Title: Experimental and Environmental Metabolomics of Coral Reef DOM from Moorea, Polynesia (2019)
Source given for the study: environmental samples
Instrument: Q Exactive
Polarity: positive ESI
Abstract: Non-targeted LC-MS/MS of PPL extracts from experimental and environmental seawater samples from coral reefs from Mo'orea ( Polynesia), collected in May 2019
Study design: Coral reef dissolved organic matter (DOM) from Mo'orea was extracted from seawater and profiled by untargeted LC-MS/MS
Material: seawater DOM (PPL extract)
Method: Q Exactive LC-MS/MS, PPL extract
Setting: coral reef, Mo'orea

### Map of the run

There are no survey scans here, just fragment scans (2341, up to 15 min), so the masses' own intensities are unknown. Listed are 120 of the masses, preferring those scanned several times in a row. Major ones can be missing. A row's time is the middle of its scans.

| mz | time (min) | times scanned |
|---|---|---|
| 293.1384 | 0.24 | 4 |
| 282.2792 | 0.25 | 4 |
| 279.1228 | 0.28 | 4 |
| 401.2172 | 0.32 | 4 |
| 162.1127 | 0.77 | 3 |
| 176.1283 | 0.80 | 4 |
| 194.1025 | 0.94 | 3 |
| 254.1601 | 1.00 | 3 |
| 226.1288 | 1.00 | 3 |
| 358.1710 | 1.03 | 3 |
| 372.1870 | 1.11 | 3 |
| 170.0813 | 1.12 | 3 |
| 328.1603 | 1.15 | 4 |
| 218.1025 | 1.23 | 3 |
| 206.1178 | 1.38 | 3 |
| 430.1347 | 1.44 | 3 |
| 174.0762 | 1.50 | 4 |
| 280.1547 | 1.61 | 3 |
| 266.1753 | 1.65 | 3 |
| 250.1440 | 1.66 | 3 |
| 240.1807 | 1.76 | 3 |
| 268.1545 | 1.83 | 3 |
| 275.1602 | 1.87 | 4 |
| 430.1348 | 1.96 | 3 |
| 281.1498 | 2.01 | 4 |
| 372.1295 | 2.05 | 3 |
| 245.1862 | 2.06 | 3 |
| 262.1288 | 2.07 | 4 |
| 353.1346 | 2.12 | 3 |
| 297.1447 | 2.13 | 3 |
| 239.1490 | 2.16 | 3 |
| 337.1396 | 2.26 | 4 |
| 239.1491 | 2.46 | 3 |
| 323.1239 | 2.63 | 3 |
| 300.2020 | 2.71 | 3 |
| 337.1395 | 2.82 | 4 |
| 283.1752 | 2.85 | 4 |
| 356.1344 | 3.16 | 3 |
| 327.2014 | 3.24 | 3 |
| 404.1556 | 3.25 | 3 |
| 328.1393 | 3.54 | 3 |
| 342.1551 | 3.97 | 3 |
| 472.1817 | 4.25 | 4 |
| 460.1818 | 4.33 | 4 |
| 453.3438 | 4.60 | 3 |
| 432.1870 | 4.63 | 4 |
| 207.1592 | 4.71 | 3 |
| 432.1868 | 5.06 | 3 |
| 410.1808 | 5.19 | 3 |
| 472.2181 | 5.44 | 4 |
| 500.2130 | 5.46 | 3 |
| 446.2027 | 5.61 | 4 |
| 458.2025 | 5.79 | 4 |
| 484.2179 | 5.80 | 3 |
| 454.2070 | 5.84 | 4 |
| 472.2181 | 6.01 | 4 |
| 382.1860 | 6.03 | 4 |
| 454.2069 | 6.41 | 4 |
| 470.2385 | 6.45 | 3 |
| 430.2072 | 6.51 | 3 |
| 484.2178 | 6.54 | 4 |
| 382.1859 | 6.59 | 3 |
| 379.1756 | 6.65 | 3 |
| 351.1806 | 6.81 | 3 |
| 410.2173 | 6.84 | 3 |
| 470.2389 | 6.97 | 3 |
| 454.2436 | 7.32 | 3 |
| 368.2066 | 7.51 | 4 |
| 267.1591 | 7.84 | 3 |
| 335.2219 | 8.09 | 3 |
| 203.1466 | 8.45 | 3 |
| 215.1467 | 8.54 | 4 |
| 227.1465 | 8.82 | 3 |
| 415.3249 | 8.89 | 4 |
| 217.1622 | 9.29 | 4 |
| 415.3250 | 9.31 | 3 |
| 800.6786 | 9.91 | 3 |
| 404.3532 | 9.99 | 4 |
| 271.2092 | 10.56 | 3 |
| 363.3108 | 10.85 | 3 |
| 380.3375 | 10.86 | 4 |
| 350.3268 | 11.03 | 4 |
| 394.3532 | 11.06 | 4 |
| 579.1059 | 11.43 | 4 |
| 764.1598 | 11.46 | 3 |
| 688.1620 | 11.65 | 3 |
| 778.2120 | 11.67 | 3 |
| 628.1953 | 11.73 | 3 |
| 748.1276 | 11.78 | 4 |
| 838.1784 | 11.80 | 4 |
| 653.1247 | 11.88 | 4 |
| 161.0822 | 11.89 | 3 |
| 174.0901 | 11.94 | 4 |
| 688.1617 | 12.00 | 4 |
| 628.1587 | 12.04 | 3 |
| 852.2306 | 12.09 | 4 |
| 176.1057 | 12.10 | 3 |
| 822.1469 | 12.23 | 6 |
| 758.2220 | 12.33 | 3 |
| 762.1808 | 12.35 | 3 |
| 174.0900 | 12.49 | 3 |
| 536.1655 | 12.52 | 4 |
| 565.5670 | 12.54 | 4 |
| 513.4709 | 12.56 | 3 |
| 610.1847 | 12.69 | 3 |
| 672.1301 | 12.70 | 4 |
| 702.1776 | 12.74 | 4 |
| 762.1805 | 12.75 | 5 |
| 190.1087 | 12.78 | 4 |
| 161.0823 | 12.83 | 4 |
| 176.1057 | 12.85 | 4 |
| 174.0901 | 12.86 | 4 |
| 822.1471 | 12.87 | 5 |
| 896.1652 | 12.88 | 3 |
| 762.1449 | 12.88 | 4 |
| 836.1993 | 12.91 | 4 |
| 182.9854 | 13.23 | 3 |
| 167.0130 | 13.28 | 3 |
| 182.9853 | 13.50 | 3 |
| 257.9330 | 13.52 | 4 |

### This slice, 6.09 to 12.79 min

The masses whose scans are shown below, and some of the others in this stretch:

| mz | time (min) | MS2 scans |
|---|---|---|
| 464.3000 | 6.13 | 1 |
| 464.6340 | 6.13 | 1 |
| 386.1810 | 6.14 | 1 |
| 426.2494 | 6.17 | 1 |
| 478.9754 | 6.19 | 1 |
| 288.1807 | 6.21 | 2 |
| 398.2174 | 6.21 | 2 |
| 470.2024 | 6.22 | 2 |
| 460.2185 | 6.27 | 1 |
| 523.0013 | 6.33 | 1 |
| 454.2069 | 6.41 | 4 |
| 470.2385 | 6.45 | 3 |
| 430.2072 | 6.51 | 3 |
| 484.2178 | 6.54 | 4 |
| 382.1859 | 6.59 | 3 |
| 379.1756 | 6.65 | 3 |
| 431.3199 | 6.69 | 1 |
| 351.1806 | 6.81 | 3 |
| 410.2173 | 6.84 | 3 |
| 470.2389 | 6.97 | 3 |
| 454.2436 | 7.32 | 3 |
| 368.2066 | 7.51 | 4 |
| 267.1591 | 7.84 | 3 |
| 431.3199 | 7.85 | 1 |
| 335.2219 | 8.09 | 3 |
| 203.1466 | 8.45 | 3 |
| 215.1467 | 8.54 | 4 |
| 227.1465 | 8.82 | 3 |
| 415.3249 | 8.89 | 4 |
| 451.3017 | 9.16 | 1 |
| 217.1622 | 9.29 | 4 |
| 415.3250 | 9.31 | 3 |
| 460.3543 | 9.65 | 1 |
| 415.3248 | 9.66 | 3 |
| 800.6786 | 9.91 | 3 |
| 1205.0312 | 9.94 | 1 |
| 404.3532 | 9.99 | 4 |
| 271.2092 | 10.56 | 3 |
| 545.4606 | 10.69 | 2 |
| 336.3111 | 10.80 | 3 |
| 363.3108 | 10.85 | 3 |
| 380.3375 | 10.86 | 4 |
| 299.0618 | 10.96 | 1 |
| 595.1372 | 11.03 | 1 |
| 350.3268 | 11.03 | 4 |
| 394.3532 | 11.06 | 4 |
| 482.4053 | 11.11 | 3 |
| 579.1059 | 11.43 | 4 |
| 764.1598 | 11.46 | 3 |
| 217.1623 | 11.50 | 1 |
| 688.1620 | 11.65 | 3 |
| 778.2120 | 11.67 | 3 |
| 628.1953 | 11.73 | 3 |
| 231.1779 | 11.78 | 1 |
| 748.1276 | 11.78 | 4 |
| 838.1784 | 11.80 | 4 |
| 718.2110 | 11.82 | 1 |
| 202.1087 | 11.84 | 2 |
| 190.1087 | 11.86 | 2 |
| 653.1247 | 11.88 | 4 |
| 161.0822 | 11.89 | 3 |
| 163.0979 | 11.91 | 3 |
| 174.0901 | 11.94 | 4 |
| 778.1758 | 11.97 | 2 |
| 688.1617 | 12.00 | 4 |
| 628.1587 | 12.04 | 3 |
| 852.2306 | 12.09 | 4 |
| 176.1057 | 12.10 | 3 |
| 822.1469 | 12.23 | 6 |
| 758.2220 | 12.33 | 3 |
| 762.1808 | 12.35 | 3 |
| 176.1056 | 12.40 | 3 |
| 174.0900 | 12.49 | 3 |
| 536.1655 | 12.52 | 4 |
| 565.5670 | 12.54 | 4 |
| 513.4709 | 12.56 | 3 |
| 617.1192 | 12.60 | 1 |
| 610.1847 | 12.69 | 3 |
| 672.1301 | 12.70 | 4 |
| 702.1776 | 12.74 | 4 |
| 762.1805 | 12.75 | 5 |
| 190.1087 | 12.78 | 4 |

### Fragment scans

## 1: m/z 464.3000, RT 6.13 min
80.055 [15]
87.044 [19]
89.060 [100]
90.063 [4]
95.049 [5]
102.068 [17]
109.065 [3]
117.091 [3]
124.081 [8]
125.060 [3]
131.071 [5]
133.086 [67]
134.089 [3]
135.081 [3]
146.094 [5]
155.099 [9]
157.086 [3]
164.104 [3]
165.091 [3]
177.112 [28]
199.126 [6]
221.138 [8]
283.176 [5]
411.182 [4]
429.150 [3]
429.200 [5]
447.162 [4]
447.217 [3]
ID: Formula candidates: C26H42NO6+, score 0.11. Low-mass fragments fit 133.086 C6H13O3+, 89.060 C4H9O2+, 87.044 C4H7O2+. Often a marker: 133.086 (polyethylene glycol unit), 89.060 (polyethylene glycol unit); isomers are possible.

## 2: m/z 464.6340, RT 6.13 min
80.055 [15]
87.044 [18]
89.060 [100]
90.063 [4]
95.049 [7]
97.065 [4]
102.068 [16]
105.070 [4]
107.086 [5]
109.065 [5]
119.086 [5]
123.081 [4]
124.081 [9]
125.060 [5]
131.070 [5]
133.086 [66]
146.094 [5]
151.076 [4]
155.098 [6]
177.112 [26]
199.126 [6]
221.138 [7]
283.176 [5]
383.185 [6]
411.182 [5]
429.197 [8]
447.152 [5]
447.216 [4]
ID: Low-mass fragments fit 133.086 C6H13O3+, 131.070 C6H11O3+, 119.086 C9H11+, 109.065 C7H9O+, 95.049 C6H7O+, 89.060 C4H9O2+, 87.044 C4H7O2+. Often a marker: 133.086 (polyethylene glycol unit), 89.060 (polyethylene glycol unit); isomers are possible.

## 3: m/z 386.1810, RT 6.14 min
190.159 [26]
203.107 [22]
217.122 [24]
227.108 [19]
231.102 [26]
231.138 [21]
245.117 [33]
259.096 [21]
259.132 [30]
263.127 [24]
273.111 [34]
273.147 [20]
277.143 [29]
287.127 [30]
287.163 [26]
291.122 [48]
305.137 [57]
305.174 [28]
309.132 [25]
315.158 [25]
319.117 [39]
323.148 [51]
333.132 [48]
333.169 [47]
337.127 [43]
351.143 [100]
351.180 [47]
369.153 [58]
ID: Ion formula C18H28NO8+; adduct and structure open.

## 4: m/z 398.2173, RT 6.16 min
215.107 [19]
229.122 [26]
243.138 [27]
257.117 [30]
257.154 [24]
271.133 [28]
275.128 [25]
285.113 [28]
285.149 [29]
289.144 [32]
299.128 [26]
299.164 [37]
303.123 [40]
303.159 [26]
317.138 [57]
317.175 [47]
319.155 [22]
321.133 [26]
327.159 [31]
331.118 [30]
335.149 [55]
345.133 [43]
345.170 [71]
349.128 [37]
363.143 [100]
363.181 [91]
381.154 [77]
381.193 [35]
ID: C20H32NO7+; most likely C20H28O7 as [M+NH4]+. No structure assigned.
Peak formulas, by exact mass: m/z 363.181 C20H27O6+ (loss of H2O + NH3); m/z 345.170 C20H25O5+ (loss of 2 H2O + NH3); m/z 335.149 C18H23O6+; m/z 327.159 C20H23O4+; m/z 321.133 C17H21O6+; m/z 319.155 C18H23O5+; m/z 317.175 C19H25O4+; m/z 317.138 C18H21O5+; m/z 303.159 C18H23O4+; m/z 303.123 C17H19O5+; m/z 299.164 C19H23O3+; m/z 299.128 C18H19O4+; m/z 289.144 C17H21O4+; m/z 285.149 C18H21O3+; m/z 285.113 C17H17O4+; m/z 271.133 C17H19O3+; m/z 257.154 C17H21O2+; m/z 215.107 C14H15O2+

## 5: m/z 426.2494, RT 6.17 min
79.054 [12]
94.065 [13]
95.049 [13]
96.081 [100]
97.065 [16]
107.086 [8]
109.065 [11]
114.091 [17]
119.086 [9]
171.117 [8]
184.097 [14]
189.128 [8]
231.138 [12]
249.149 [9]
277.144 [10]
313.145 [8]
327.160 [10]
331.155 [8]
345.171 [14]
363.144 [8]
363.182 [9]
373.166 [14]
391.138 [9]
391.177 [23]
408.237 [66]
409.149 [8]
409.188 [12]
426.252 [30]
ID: Best ion formula, uncertain: C22H36NO7+. A better scan would help confirm this.
Peak formulas, by exact mass: m/z 426.252 precursor; m/z 345.171 C20H25O5+; m/z 331.155 C19H23O5+; m/z 327.160 C20H23O4+; m/z 313.145 C19H21O4+; m/z 277.144 C16H21O4+; m/z 249.149 C15H21O3+; m/z 231.138 C15H19O2+; m/z 189.128 C13H17O+; m/z 184.097 C9H14NO3+; m/z 171.117 C13H15+; m/z 119.086 C9H11+; m/z 114.091 C6H12NO+; m/z 109.065 C7H9O+; m/z 107.086 C8H11+; m/z 97.065 C6H9O+; m/z 96.081 C6H10N+; m/z 95.049 C6H7O+; m/z 94.065 C6H8N+; m/z 79.054 C6H7+

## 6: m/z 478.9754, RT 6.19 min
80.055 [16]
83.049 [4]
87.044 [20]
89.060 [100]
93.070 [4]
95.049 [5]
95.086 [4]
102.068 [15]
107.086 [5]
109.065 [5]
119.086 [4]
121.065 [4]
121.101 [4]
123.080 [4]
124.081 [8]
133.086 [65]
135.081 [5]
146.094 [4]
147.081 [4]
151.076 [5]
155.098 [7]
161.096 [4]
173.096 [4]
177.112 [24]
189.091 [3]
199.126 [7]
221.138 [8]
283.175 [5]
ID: Low-mass fragments fit 151.076 C9H11O2+, 133.086 C6H13O3+, 95.049 C6H7O+, 89.060 C4H9O2+, 87.044 C4H7O2+. Often a marker: 133.086 (polyethylene glycol unit), 89.060 (polyethylene glycol unit); isomers are possible.

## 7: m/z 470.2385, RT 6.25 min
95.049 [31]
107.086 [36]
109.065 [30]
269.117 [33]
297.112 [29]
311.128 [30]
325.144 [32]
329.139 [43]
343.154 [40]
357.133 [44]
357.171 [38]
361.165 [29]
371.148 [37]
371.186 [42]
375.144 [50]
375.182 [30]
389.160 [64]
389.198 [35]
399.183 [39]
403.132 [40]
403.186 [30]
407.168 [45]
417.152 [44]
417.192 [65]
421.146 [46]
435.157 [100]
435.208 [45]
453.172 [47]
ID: C23H36NO9+; most likely C23H32O9 as [M+NH4]+. No structure assigned.
Peak formulas, by exact mass: m/z 417.192 C23H29O7+ (loss of 2 H2O + NH3); m/z 389.160 C21H25O7+; m/z 375.182 C21H27O6+; m/z 375.144 C20H23O7+; m/z 371.186 C22H27O5+; m/z 371.148 C21H23O6+; m/z 361.165 C20H25O6+; m/z 357.171 C21H25O5+; m/z 357.133 C20H21O6+; m/z 343.154 C20H23O5+; m/z 325.144 C20H21O4+; m/z 109.065 C7H9O+; m/z 107.086 C8H11+; m/z 95.049 C6H7O+

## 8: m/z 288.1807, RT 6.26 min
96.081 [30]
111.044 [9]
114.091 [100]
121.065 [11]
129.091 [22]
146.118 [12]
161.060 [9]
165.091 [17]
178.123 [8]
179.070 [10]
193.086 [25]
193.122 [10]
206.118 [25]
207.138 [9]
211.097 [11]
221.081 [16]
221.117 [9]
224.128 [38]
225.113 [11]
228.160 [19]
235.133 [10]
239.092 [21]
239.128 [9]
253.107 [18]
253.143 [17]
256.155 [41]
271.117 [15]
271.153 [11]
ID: Ion formula C14H26NO5+; adduct and structure open. A better scan would help confirm this.
Peak formulas, by exact mass: m/z 256.155 C13H22NO4+ (loss of CH4O); m/z 253.143 C14H21O4+ (loss of H2O + NH3); m/z 239.128 C13H19O4+; m/z 235.133 C14H19O3+ (loss of 2 H2O + NH3); m/z 228.160 C12H22NO3+ (loss of C2H4O2); m/z 225.113 C12H17O4+; m/z 224.128 C12H18NO3+; m/z 221.117 C13H17O3+; m/z 211.097 C11H15O4+; m/z 207.138 C13H19O2+; m/z 206.118 C12H16NO2+; m/z 193.122 C12H17O2+; m/z 193.086 C11H13O3+; m/z 178.123 C11H16NO+; m/z 146.118 C7H16NO2+; m/z 129.091 C7H13O2+; m/z 121.065 C8H9O+; m/z 114.091 C6H12NO+; m/z 111.044 C6H7O2+; m/z 96.081 C6H10N+

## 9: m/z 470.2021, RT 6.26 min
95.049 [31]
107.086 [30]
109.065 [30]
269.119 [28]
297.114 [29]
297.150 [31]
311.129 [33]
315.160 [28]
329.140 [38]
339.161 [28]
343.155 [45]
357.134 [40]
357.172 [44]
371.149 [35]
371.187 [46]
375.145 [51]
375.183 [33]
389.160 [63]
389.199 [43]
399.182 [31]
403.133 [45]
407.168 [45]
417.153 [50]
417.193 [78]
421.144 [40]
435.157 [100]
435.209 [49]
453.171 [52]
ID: C22H32NO10+; most likely C22H28O10 as [M+NH4]+. No structure assigned.

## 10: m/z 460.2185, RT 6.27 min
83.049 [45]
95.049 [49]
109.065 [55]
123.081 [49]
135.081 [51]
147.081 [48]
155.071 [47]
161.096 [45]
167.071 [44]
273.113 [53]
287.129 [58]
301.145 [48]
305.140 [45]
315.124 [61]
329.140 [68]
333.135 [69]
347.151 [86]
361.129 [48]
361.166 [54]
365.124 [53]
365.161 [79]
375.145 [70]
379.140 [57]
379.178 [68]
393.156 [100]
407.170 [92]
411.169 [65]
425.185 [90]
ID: C21H34NO10+; most likely C21H30O10 as [M+NH4]+. No structure assigned.
Peak formulas, by exact mass: m/z 407.170 C21H27O8+ (loss of 2 H2O + NH3); m/z 379.140 C19H23O8+; m/z 375.145 C20H23O7+; m/z 365.124 C18H21O8+; m/z 361.166 C20H25O6+; m/z 361.129 C19H21O7+; m/z 315.124 C18H19O5+; m/z 167.071 C9H11O3+; m/z 161.096 C11H13O+; m/z 155.071 C8H11O3+; m/z 147.081 C10H11O+; m/z 135.081 C9H11O+; m/z 123.081 C8H11O+; m/z 109.065 C7H9O+; m/z 95.049 C6H7O+; m/z 83.049 C5H7O+

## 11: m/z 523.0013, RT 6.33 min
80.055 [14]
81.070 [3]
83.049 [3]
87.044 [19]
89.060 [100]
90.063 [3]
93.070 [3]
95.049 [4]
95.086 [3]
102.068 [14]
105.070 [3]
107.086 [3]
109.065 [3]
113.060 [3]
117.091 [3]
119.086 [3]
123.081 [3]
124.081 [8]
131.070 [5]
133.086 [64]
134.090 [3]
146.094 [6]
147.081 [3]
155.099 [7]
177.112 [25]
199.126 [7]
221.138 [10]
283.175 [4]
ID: Low-mass fragments fit 133.086 C6H13O3+, 131.070 C6H11O3+, 89.060 C4H9O2+, 87.044 C4H7O2+. Often a marker: 133.086 (polyethylene glycol unit), 89.060 (polyethylene glycol unit); isomers are possible.

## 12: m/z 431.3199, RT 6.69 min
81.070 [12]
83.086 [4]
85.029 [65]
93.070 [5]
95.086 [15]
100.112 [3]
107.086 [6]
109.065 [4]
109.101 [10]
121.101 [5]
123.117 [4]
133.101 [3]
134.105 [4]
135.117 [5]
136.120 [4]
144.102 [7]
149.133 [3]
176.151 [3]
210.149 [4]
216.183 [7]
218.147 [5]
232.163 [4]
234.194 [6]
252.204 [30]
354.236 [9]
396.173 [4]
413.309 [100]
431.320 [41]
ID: Formula candidates: C24H47O4S+, score 0.16. Losses from the precursor: H2O to 413.309. Low-mass fragments fit 144.102 C7H14NO2+, 135.117 C10H15+, 121.101 C9H13+, 109.101 C8H13+, 107.086 C8H11+, 95.086 C7H11+, 93.070 C7H9+, 85.029 C4H5O2+, 81.070 C6H9+.

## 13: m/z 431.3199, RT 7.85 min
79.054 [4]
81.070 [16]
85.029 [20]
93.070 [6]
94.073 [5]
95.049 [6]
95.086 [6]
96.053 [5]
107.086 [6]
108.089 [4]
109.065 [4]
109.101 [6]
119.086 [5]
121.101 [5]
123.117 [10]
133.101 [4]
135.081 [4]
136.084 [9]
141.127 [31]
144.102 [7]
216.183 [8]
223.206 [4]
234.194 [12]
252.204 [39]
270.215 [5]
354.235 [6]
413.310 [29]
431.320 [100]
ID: Losses from the precursor: H2O to 413.310. Low-mass fragments fit 144.102 C7H14NO2+, 141.127 C9H17O+, 135.081 C9H11O+, 133.101 C10H13+, 123.117 C9H15+, 121.101 C9H13+, 119.086 C9H11+, 109.101 C8H13+, 109.065 C7H9O+, 107.086 C8H11+, 95.086 C7H11+, 95.049 C6H7O+, 93.070 C7H9+, 85.029 C4H5O2+, 81.070 C6H9+, 79.054 C6H7+.

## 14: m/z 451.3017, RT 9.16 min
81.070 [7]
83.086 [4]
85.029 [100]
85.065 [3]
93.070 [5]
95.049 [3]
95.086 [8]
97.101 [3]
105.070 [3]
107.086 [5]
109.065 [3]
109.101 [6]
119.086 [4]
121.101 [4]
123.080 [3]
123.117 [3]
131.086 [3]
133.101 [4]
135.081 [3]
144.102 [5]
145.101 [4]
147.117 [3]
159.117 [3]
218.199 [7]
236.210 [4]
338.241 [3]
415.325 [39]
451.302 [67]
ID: Losses from the precursor: HCl to 415.325. Low-mass fragments fit 109.101 C8H13+, 107.086 C8H11+, 95.086 C7H11+, 93.070 C7H9+, 85.029 C4H5O2+, 81.070 C6H9+.

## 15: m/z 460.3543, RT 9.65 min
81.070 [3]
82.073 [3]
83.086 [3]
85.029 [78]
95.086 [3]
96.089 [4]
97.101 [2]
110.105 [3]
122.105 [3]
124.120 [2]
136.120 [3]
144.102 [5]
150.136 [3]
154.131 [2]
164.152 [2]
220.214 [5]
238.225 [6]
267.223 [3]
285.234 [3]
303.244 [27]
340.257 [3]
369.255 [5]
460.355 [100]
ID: Formula candidates: C25H51NO4P+, score 0.53; C27H46N3O3+, score 0.10. If right, neutral C25H50NO4P, [M+H]+. Low-mass fragments fit 144.102 C7H14NO2+, 85.029 C4H5O2+.

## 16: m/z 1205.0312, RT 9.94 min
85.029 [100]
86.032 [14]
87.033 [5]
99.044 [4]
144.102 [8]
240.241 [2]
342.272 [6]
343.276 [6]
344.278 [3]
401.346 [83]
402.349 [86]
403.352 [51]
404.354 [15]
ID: Low-mass fragments fit 144.102 C7H14NO2+, 85.029 C4H5O2+.

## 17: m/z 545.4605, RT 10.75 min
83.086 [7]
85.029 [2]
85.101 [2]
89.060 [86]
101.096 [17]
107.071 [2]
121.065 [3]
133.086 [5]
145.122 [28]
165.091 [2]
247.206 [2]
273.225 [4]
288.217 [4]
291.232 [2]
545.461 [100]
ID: Formula candidates: C32H65O4S+, score 0.44. Low-mass fragments fit 145.122 C8H17O2+, 133.086 C6H13O3+, 101.096 C6H13O+, 89.060 C4H9O2+, 83.086 C6H11+. Often a marker: 89.060 (polyethylene glycol unit); isomers are possible.

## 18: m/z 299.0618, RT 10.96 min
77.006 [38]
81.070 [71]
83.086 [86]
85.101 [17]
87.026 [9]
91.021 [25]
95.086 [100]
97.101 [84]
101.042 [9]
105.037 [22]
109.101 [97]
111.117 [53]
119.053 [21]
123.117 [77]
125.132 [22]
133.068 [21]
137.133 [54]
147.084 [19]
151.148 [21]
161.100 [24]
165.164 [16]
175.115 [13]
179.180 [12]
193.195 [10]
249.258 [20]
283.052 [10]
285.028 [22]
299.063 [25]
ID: Formula candidates: C13H16ClN2O2S+, score 0.40; C10H19O6S2+, score 0.25. Low-mass fragments fit 97.101 C7H13+, 95.086 C7H11+, 85.101 C6H13+, 83.086 C6H11+, 81.070 C6H9+.

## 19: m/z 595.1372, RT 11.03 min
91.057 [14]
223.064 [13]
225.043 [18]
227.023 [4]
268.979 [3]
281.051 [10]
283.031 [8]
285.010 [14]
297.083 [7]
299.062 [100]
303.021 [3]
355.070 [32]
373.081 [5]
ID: Reads as siloxane background ion.

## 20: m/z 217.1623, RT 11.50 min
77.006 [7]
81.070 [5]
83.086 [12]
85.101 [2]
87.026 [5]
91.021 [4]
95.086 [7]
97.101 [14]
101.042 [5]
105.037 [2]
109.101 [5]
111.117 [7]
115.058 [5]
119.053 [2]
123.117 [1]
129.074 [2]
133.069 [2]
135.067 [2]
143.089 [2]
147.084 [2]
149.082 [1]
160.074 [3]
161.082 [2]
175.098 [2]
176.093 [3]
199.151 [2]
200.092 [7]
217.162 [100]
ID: C12H25OS+; most likely C12H24OS as [M+H]+. No structure assigned.
Candidates for C12H24OS [M+H]+, with the chance of each: CCCCCCCCCCCC=S=O (in silico) 15%; not listed 85%
Peak formulas, by exact mass: m/z 217.162 precursor; m/z 199.151 C12H23S+ (loss of H2O); m/z 147.084 C7H15OS+ (loss of C5H10); m/z 143.089 C8H15S+ (loss of C4H10O); m/z 133.069 C6H13OS+ (loss of C6H12); m/z 129.074 C7H13S+ (loss of C5H12O); m/z 123.117 C9H15+; m/z 119.053 C5H11OS+ (loss of C7H14); m/z 115.058 C6H11S+; m/z 111.117 C8H15+; m/z 109.101 C8H13+; m/z 105.037 C4H9OS+; m/z 101.042 C5H9S+; m/z 97.101 C7H13+; m/z 95.086 C7H11+; m/z 91.021 C3H7OS+; m/z 87.026 C4H7S+; m/z 85.101 C6H13+; m/z 83.086 C6H11+; m/z 81.070 C6H9+; m/z 77.006 C2H5OS+

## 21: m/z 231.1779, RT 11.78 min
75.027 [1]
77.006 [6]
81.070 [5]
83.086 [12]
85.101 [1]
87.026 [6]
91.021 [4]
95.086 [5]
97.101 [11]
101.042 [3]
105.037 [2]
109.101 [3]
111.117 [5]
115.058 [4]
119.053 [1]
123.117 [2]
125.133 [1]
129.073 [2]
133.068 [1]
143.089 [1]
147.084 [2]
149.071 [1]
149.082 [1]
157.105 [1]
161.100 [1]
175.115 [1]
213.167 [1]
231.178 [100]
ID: C13H27OS+; most likely C13H26OS as [M+H]+. No structure assigned.
Peak formulas, by exact mass: m/z 231.178 precursor; m/z 213.167 C13H25S+ (loss of H2O); m/z 175.115 C9H19OS+ (loss of C4H8); m/z 161.100 C8H17OS+ (loss of C5H10); m/z 157.105 C9H17S+ (loss of C4H10O); m/z 147.084 C7H15OS+ (loss of C6H12); m/z 143.089 C8H15S+ (loss of C5H12O); m/z 133.068 C6H13OS+ (loss of C7H14); m/z 129.073 C7H13S+; m/z 125.133 C9H17+; m/z 123.117 C9H15+; m/z 119.053 C5H11OS+; m/z 115.058 C6H11S+; m/z 111.117 C8H15+; m/z 109.101 C8H13+; m/z 105.037 C4H9OS+; m/z 101.042 C5H9S+; m/z 97.101 C7H13+; m/z 95.086 C7H11+; m/z 91.021 C3H7OS+; m/z 87.026 C4H7S+; m/z 85.101 C6H13+; m/z 83.086 C6H11+; m/z 81.070 C6H9+; m/z 77.006 C2H5OS+; m/z 75.027 C3H7S+

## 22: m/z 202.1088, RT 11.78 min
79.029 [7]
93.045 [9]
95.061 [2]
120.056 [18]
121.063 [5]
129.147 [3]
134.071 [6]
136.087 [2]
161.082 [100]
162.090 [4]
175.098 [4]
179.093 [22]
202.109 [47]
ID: Ion formula C10H12N5+; adduct and structure open.
Peak formulas, by exact mass: m/z 202.109 precursor; m/z 175.098 C9H11N4+ (loss of HCN); m/z 161.082 C8H9N4+ (loss of C2H3N); m/z 134.071 C7H8N3+ (loss of C3H4N2); m/z 120.056 C6H6N3+ (loss of C4H6N2); m/z 93.045 C5H5N2+; m/z 79.029 C4H3N2+

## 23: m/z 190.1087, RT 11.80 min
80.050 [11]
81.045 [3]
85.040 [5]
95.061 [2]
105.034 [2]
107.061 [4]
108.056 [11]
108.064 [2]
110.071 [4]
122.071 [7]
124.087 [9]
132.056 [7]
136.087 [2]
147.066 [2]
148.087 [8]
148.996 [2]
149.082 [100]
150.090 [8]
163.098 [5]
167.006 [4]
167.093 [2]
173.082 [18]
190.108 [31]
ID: Ion formula C9H12N5+; adduct and structure open.
Peak formulas, by exact mass: m/z 190.108 precursor; m/z 173.082 C9H9N4+ (loss of NH3); m/z 163.098 C8H11N4+ (loss of HCN); m/z 149.082 C7H9N4+ (loss of C2H3N); m/z 148.087 C8H10N3+ (loss of CH2N2); m/z 132.056 C7H6N3+ (loss of C2H6N2); m/z 124.087 C6H10N3+ (loss of C3H2N2); m/z 122.071 C6H8N3+ (loss of C3H4N2); m/z 108.056 C5H6N3+ (loss of C4H6N2); m/z 107.061 C6H7N2+ (loss of C3H5N3); m/z 80.050 C5H6N+

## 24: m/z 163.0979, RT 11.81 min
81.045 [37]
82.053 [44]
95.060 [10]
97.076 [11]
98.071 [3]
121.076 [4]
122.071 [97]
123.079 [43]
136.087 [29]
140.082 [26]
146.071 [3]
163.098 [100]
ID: Ion formula C8H11N4+; adduct and structure open.
Peak formulas, by exact mass: m/z 163.098 precursor; m/z 136.087 C7H10N3+ (loss of HCN); m/z 123.079 C6H9N3+•; m/z 122.071 C6H8N3+ (loss of C2H3N); m/z 97.076 C5H9N2+ (loss of C3H2N2); m/z 95.060 C5H7N2+ (loss of C3H4N2); m/z 81.045 C4H5N2+ (loss of C4H6N2)

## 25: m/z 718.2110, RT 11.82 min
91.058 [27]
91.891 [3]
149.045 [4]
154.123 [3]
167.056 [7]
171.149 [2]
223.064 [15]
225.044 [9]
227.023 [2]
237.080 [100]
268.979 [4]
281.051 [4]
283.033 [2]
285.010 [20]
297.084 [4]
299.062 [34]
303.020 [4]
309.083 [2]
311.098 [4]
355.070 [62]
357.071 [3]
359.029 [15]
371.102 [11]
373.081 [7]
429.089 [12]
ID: Reads as siloxane background ion.

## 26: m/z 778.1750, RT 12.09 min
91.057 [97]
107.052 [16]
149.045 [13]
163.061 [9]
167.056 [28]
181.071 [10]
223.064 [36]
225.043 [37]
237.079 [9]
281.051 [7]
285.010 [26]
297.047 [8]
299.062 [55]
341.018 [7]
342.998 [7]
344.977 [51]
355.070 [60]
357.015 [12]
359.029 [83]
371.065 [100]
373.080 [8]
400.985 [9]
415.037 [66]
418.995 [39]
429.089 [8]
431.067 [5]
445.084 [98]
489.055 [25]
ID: Reads as siloxane background ion.

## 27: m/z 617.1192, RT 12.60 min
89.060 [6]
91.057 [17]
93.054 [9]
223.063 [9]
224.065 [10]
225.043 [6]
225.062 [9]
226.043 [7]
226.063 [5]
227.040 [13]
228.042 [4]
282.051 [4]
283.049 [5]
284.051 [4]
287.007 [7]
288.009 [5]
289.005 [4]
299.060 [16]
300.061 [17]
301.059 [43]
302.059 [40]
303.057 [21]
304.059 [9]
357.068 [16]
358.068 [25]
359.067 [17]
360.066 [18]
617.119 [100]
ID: Low-mass fragments fit 93.054 C3H9O3+, 89.060 C4H9O2+.

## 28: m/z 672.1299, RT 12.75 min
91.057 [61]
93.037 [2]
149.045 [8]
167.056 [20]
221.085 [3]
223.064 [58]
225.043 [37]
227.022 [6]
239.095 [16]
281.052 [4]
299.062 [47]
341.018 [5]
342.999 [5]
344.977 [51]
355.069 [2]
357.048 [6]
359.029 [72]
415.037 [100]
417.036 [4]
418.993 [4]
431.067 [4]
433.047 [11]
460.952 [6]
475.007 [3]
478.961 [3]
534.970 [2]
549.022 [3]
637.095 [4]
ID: Reads as siloxane background ion.

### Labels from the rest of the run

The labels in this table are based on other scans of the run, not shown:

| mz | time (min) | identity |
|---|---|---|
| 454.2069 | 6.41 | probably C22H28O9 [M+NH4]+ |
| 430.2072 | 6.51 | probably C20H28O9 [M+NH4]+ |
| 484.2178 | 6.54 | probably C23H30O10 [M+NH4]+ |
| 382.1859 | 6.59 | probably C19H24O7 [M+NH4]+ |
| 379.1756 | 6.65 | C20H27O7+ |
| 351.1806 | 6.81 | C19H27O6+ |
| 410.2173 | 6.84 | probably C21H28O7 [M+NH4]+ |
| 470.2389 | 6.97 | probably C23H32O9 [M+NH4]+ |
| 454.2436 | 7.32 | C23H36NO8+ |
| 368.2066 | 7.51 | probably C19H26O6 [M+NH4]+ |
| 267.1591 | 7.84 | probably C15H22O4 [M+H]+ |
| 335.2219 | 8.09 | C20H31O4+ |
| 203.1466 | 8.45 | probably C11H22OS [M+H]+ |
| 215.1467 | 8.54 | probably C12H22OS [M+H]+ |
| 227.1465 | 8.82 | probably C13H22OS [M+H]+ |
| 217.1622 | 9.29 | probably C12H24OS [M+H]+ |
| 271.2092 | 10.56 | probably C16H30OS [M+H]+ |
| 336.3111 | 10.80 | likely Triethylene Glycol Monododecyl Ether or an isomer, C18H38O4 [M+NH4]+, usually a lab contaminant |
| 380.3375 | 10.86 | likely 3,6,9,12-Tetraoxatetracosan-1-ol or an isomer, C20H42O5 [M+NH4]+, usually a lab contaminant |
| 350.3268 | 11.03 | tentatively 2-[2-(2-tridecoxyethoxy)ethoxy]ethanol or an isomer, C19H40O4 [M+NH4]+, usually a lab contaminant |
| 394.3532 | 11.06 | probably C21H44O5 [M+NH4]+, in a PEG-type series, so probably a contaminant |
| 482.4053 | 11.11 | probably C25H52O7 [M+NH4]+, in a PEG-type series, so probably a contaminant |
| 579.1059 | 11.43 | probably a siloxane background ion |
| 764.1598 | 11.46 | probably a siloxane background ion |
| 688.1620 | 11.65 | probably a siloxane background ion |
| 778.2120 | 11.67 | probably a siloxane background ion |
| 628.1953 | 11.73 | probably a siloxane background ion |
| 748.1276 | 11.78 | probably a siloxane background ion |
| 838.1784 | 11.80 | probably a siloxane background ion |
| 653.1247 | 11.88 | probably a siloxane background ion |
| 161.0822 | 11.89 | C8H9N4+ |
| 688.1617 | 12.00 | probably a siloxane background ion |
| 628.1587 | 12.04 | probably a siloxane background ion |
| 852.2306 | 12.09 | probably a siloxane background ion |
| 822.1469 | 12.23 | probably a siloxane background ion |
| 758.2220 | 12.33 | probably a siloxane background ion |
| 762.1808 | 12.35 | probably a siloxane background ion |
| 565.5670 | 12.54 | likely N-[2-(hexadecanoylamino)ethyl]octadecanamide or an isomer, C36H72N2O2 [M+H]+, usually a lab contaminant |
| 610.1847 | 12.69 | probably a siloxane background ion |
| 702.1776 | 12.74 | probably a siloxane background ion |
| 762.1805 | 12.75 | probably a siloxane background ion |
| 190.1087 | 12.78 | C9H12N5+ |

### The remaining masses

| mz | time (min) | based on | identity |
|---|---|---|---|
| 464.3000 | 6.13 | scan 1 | no label |
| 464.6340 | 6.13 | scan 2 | no label |
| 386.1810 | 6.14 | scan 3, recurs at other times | probably C18H28NO8+ (perhaps background, or a peak's tail) |
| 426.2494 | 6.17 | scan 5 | tentatively C22H36NO7+ |
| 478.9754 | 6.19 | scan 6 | no label |
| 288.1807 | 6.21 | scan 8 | probably C14H26NO5+ |
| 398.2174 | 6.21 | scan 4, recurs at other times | probably C20H28O7 [M+NH4]+ (perhaps background, or a peak's tail) |
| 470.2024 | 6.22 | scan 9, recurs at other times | probably C22H28O10 [M+NH4]+ (perhaps background, or a peak's tail) |
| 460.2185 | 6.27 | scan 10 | probably C21H30O10 [M+NH4]+ |
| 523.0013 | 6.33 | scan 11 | no label |
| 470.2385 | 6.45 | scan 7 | probably C23H32O9 [M+NH4]+ |
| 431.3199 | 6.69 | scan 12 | no label |
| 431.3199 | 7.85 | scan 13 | no label |
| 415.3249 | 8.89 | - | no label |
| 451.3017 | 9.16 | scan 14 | no label |
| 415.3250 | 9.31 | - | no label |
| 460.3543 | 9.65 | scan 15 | no label |
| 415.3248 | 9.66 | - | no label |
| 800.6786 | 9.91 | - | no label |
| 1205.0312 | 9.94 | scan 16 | no label |
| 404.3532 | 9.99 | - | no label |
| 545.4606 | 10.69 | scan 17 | no label |
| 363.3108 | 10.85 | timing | probably [M+H]+ of the molecule that gives 380.3375 (likely 3,6,9,12-Tetraoxatetracosan-1-ol or an isomer), usually a lab contaminant |
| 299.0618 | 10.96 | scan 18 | no label |
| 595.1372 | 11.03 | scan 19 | probably a siloxane background ion |
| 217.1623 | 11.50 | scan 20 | probably C12H24OS [M+H]+ |
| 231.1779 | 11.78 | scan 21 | probably C13H26OS [M+H]+ |
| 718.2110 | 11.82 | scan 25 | probably a siloxane background ion |
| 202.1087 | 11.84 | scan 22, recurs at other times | C10H12N5+ (perhaps background, or a peak's tail) |
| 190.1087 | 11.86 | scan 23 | C9H12N5+ |
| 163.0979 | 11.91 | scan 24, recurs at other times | C8H11N4+ (perhaps background, or a peak's tail) |
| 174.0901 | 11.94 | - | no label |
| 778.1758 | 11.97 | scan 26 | probably a siloxane background ion |
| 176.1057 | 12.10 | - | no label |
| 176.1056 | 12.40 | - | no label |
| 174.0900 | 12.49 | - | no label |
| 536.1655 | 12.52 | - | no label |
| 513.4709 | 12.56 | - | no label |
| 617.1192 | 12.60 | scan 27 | no label |
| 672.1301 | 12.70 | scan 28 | probably a siloxane background ion |

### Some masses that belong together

- At 10.86 min, 2 masses probably come from one molecule, likely 3,6,9,12-Tetraoxatetracosan-1-ol or an isomer (C20H42O5), usually a lab contaminant: 380.3375 [M+NH4]+ and 363.3108 [M+H]+.